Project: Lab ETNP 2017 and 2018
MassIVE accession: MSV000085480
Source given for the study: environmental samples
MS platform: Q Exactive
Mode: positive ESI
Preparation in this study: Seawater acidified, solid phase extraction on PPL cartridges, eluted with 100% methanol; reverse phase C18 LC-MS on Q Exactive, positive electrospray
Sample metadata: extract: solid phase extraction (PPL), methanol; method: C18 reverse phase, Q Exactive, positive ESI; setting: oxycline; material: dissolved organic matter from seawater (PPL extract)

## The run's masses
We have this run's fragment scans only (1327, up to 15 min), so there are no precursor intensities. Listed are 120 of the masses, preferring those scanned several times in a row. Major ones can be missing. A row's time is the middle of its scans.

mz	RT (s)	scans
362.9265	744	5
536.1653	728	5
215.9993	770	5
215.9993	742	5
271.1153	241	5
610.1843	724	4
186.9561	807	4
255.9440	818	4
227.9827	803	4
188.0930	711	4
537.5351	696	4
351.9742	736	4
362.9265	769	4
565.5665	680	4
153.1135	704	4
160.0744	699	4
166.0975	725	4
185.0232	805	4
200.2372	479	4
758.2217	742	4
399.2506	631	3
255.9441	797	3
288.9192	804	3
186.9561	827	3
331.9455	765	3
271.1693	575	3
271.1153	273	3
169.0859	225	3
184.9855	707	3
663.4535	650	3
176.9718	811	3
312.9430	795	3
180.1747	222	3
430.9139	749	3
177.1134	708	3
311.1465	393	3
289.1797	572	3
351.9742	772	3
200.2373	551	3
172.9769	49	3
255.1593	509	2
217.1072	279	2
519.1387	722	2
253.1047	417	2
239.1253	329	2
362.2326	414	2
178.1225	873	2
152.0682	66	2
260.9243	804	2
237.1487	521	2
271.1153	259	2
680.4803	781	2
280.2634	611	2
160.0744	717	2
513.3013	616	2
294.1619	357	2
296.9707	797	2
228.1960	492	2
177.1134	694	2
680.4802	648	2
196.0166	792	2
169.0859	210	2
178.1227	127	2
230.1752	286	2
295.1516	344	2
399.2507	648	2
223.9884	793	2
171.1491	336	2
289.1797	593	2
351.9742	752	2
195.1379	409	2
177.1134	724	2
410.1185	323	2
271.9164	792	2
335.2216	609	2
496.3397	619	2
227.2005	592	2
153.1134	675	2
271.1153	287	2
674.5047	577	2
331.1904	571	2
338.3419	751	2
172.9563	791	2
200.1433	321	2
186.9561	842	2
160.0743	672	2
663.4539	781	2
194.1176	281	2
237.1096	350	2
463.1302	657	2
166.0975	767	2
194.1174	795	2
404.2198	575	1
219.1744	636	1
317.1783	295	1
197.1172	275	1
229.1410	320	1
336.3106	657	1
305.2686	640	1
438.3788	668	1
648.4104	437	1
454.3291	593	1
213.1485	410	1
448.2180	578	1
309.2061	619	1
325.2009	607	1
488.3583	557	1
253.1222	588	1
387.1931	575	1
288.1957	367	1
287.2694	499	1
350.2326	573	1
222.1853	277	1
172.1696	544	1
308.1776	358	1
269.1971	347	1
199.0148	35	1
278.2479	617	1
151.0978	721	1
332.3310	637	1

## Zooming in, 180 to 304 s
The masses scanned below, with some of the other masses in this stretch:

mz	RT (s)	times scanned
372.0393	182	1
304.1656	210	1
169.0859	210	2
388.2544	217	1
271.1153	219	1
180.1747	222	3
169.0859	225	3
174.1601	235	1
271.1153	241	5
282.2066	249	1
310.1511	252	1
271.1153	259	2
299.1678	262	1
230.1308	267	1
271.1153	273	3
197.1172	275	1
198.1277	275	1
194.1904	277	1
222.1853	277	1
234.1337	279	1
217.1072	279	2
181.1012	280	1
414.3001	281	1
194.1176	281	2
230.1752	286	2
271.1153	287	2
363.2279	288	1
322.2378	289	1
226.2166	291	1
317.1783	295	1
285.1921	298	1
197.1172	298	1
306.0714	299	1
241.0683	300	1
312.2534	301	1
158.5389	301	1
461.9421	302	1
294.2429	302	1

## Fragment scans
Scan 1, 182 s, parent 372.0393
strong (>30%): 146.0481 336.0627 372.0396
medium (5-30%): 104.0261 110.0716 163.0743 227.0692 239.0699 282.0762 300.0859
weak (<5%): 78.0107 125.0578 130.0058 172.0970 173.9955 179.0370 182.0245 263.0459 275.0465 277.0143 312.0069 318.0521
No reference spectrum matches. Formula: undetermined. Losses from the precursor: HCl to 336.0627. By mass alone: 110.0716 C5H8N3+.

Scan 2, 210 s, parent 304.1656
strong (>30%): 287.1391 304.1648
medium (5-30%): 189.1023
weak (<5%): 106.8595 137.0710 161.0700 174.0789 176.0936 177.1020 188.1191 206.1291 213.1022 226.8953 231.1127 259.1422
The ion is C16H22N3O3+. (p = 0.97).
Peak formulas, by exact mass: 189.1023 C11H13N2O+ loss of C5H9NO2; 231.1127 C13H15N2O2+ loss of C3H7NO; 287.1391 C16H19N2O3+ loss of NH3; 304.1648 precursor

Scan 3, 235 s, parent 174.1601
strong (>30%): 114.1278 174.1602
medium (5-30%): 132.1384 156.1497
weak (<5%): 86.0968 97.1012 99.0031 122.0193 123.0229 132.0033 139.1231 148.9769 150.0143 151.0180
Likely formula C8H19N3O ([M+H]+, ion C8H20N3O+). (p = 0.99).
Possible structures for C8H19N3O [M+H]+ (probability): 2-(6-hydroxyheptyl)guanidine, CC(O)CCCCCN=C(N)N, p=0.09; 2-(3-hydroxyheptyl)guanidine, CCCCC(O)CCN=C(N)N, p=0.08; other, p=0.83
Peak formulas, by exact mass: 97.1012 C7H13+ loss of CH7N3O; 114.1278 C7H16N+ loss of CH4N2O; 132.1384 C7H18NO+ loss of CH2N2; 156.1497 C8H18N3+ loss of H2O; 174.1602 precursor

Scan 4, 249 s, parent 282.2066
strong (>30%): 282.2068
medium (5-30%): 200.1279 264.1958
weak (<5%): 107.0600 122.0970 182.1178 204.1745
The ion is C16H28NO3+. (p = 0.99).
Peak formulas, by exact mass: 122.0970 C8H12N+ loss of C8H16O3; 182.1178 C10H16NO2+ loss of C6H12O; 200.1279 C10H18NO3+ loss of C6H10; 204.1745 C14H22N+ loss of C2H6O3; 264.1958 C16H26NO2+ loss of H2O; 282.2068 precursor

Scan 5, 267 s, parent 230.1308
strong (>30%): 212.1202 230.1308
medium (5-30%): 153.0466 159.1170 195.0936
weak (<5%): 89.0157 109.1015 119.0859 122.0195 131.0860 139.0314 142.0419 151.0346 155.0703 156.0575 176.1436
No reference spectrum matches. Formula: undetermined. Losses from the precursor: H2O to 212.1202, H2O + NH3 to 195.0936. By mass alone: 159.1170 C12H15+.

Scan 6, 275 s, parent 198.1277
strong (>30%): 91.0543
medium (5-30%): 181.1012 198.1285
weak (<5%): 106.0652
The ion is C14H16N+. (p = 1.00). Likely class: Benzene and substituted derivatives.
Peak formulas, by exact mass: 91.0543 C7H7+ loss of C7H9N; 181.1012 C14H13+ loss of NH3; 198.1285 precursor

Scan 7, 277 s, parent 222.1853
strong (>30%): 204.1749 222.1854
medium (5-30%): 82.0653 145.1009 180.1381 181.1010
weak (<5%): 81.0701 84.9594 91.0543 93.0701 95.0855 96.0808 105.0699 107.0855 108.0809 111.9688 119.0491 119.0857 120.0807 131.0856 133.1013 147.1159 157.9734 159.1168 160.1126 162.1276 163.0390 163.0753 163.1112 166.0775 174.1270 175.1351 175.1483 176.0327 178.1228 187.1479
Likely formula C14H23NO ([M+H]+, ion C14H24NO+). (p = 0.91).
Peak formulas, by exact mass: 82.0653 C5H8N+ loss of C9H16O; 108.0809 C7H10N+ loss of C7H14O; 119.0857 C9H11+ loss of C5H13NO; 145.1009 C11H13+; 180.1381 C11H18NO+ loss of C3H6; 204.1749 C14H22N+ loss of H2O; 222.1854 precursor

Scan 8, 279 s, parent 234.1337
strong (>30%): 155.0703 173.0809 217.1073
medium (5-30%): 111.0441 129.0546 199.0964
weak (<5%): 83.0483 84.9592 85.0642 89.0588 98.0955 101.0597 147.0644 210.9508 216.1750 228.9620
The ion is C10H20NO5+. (p = 1.00).
Peak formulas, by exact mass: 111.0441 C6H7O2+; 129.0546 C6H9O3+ loss of C4H11NO2; 155.0703 C8H11O3+; 173.0809 C8H13O4+ loss of C2H7NO; 199.0964 C10H15O4+ loss of H2O + NH3; 217.1073 C10H17O5+ loss of NH3

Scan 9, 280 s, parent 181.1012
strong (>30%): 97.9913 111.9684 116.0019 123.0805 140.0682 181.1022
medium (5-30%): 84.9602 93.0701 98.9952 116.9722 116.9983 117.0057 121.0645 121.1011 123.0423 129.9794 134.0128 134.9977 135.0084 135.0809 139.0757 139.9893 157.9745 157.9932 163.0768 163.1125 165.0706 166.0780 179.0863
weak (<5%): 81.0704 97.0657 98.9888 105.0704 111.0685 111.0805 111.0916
The ion is C14H13+. This scan alone may not settle the call. Some main peaks are unassigned, so the spectrum may be mixed.

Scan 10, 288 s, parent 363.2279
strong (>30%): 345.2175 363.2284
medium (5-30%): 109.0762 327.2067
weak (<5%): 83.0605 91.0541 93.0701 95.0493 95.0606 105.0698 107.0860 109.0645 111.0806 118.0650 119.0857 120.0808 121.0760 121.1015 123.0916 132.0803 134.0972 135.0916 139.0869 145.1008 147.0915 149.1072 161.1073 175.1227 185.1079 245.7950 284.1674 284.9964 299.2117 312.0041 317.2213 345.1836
Likely formula C20H30N2O4 ([M+H]+, ion C20H31N2O4+). (p = 0.84).
Peak formulas, by exact mass: 109.0762 C6H9N2+; 121.0760 C7H9N2+; 161.1073 C10H13N2+; 327.2067 C20H27N2O2+ loss of 2 H2O; 345.2175 C20H29N2O3+ loss of H2O; 363.2284 precursor

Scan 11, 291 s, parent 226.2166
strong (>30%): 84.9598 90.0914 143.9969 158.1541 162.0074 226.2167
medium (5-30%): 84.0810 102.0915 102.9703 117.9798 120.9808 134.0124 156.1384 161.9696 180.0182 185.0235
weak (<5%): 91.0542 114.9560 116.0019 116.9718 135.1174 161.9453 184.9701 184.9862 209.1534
The ion is C14H28NO+. This scan alone may not settle the call.

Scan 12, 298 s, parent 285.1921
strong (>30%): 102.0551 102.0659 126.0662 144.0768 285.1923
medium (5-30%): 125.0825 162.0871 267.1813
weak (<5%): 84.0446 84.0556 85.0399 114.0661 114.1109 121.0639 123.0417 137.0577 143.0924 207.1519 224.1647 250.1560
Tentative composition C13H25N4O3+. (p = 0.67).
Peak formulas, by exact mass: 102.0551 C4H8NO2+ loss of C9H17N3O; 102.0659 C3H8N3O+ loss of C10H17NO2; 125.0825 C5H9N4+ loss of C8H16O3; 126.0662 C5H8N3O+ loss of C8H17NO2; 144.0768 C5H10N3O2+ loss of C8H15NO; 162.0871 C5H12N3O3+ loss of C8H13N; 267.1813 C13H23N4O2+ loss of H2O; 285.1923 precursor

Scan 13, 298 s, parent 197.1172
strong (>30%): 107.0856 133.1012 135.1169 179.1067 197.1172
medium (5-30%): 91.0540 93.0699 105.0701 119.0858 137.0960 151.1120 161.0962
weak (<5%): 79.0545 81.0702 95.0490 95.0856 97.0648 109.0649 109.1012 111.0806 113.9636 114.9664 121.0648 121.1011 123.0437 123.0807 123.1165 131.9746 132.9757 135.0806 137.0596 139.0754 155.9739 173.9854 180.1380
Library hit: Loliolide; C11H16O3; [M+H]+; CC1(C)CC(O)CC2(C)OC(=O)C=C12. (Organoheterocyclic compounds / Benzofurans).
Peak formulas, by exact mass: 79.0545 C6H7+ loss of C5H10O3; 81.0702 C6H9+ loss of C5H8O3; 91.0540 C7H7+ loss of C4H10O3; 93.0699 C7H9+ loss of C4H8O3; 95.0490 C6H7O+ loss of C5H10O2; 95.0856 C7H11+ loss of C4H6O3; 105.0701 C8H9+ loss of C3H8O3; 107.0856 C8H11+ loss of C3H6O3; 109.0649 C7H9O+ loss of C4H8O2; 109.1012 C8H13+ loss of C3H4O3; 119.0858 C9H11+ loss of C2H6O3; 121.0648 C8H9O+ loss of C3H8O2; 123.0437 C7H7O2+ loss of C4H10O; 123.0807 C8H11O+ loss of C3H6O2; 123.1165 C9H15+ loss of C2H2O3; 133.1012 C10H13+ loss of CH2O2 + H2O; 135.0806 C9H11O+ loss of C2H6O2; 135.1169 C10H15+ loss of CH2O3; 137.0596 C8H9O2+ loss of C3H8O; 137.0960 C9H13O+ loss of C2H4O2; 151.1120 C10H15O+ loss of CH2O2; 161.0962 C11H13O+ loss of 2 H2O; 179.1067 C11H15O2+ loss of H2O; 197.1172 precursor

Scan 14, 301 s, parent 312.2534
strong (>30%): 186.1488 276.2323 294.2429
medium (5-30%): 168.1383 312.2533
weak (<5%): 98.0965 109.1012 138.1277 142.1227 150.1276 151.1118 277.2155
Likely formula C18H33NO3 ([M+H]+, ion C18H34NO3+). (p = 0.87).
Peak formulas, by exact mass: 138.1277 C9H16N+ loss of C9H18O3; 168.1383 C10H18NO+ loss of C8H16O2; 186.1488 C10H20NO2+ loss of C8H14O; 276.2323 C18H30NO+ loss of 2 H2O; 294.2429 C18H32NO2+ loss of H2O; 312.2533 precursor

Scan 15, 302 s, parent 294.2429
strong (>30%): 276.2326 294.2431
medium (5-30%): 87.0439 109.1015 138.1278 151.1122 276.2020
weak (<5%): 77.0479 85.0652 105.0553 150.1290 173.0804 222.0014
Comes out with scan 14, and together they fit one molecule, C18H33NO3, as [M+H]+ there and [M+H-H2O]+ here. So this ion is probably C18H32NO2+.
Peak formulas, by exact mass: 85.0652 C5H9O+; 87.0439 C4H7O2+; 109.1015 C8H13+ loss of C10H19NO2; 138.1278 C9H16N+ loss of C9H16O2; 151.1122 C10H15O+ loss of C8H17NO; 276.2326 C18H30NO+ loss of H2O; 294.2431 precursor

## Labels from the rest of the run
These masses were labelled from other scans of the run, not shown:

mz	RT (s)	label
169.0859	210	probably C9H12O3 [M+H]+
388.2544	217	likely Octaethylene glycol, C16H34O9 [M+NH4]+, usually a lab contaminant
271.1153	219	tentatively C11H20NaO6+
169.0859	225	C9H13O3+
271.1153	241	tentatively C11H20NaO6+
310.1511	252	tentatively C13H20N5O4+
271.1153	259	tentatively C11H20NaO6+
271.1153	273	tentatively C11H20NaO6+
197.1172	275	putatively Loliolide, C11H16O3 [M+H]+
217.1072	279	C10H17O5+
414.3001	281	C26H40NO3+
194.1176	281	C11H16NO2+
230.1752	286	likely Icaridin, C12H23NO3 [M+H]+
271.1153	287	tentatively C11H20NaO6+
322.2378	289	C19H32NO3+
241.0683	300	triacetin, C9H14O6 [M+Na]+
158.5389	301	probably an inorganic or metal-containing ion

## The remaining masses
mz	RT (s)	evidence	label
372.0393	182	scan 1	unlabelled
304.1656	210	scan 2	C16H22N3O3+
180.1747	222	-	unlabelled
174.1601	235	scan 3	probably C8H19N3O [M+H]+
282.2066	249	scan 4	C16H28NO3+
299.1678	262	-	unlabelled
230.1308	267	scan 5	unlabelled
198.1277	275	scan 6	C14H16N+
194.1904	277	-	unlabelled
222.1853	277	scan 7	probably C14H23NO [M+H]+
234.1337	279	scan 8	C10H20NO5+
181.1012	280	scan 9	probably C14H13+ (the spectrum may be mixed)
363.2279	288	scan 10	probably C20H30N2O4 [M+H]+
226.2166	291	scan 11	probably C14H28NO+
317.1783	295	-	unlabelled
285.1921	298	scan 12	tentatively C13H25N4O3+
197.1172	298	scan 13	putatively Loliolide, C11H16O3 [M+H]+
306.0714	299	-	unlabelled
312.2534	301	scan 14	probably C18H33NO3 [M+H]+
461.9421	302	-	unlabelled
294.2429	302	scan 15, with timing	probably [M+H-H2O]+ of the molecule that gives 312.2534 (C18H33NO3)

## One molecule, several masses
- At 301 s, 2 masses probably come from one molecule, C18H33NO3: 312.2534 [M+H]+ and 294.2429 [M+H-H2O]+.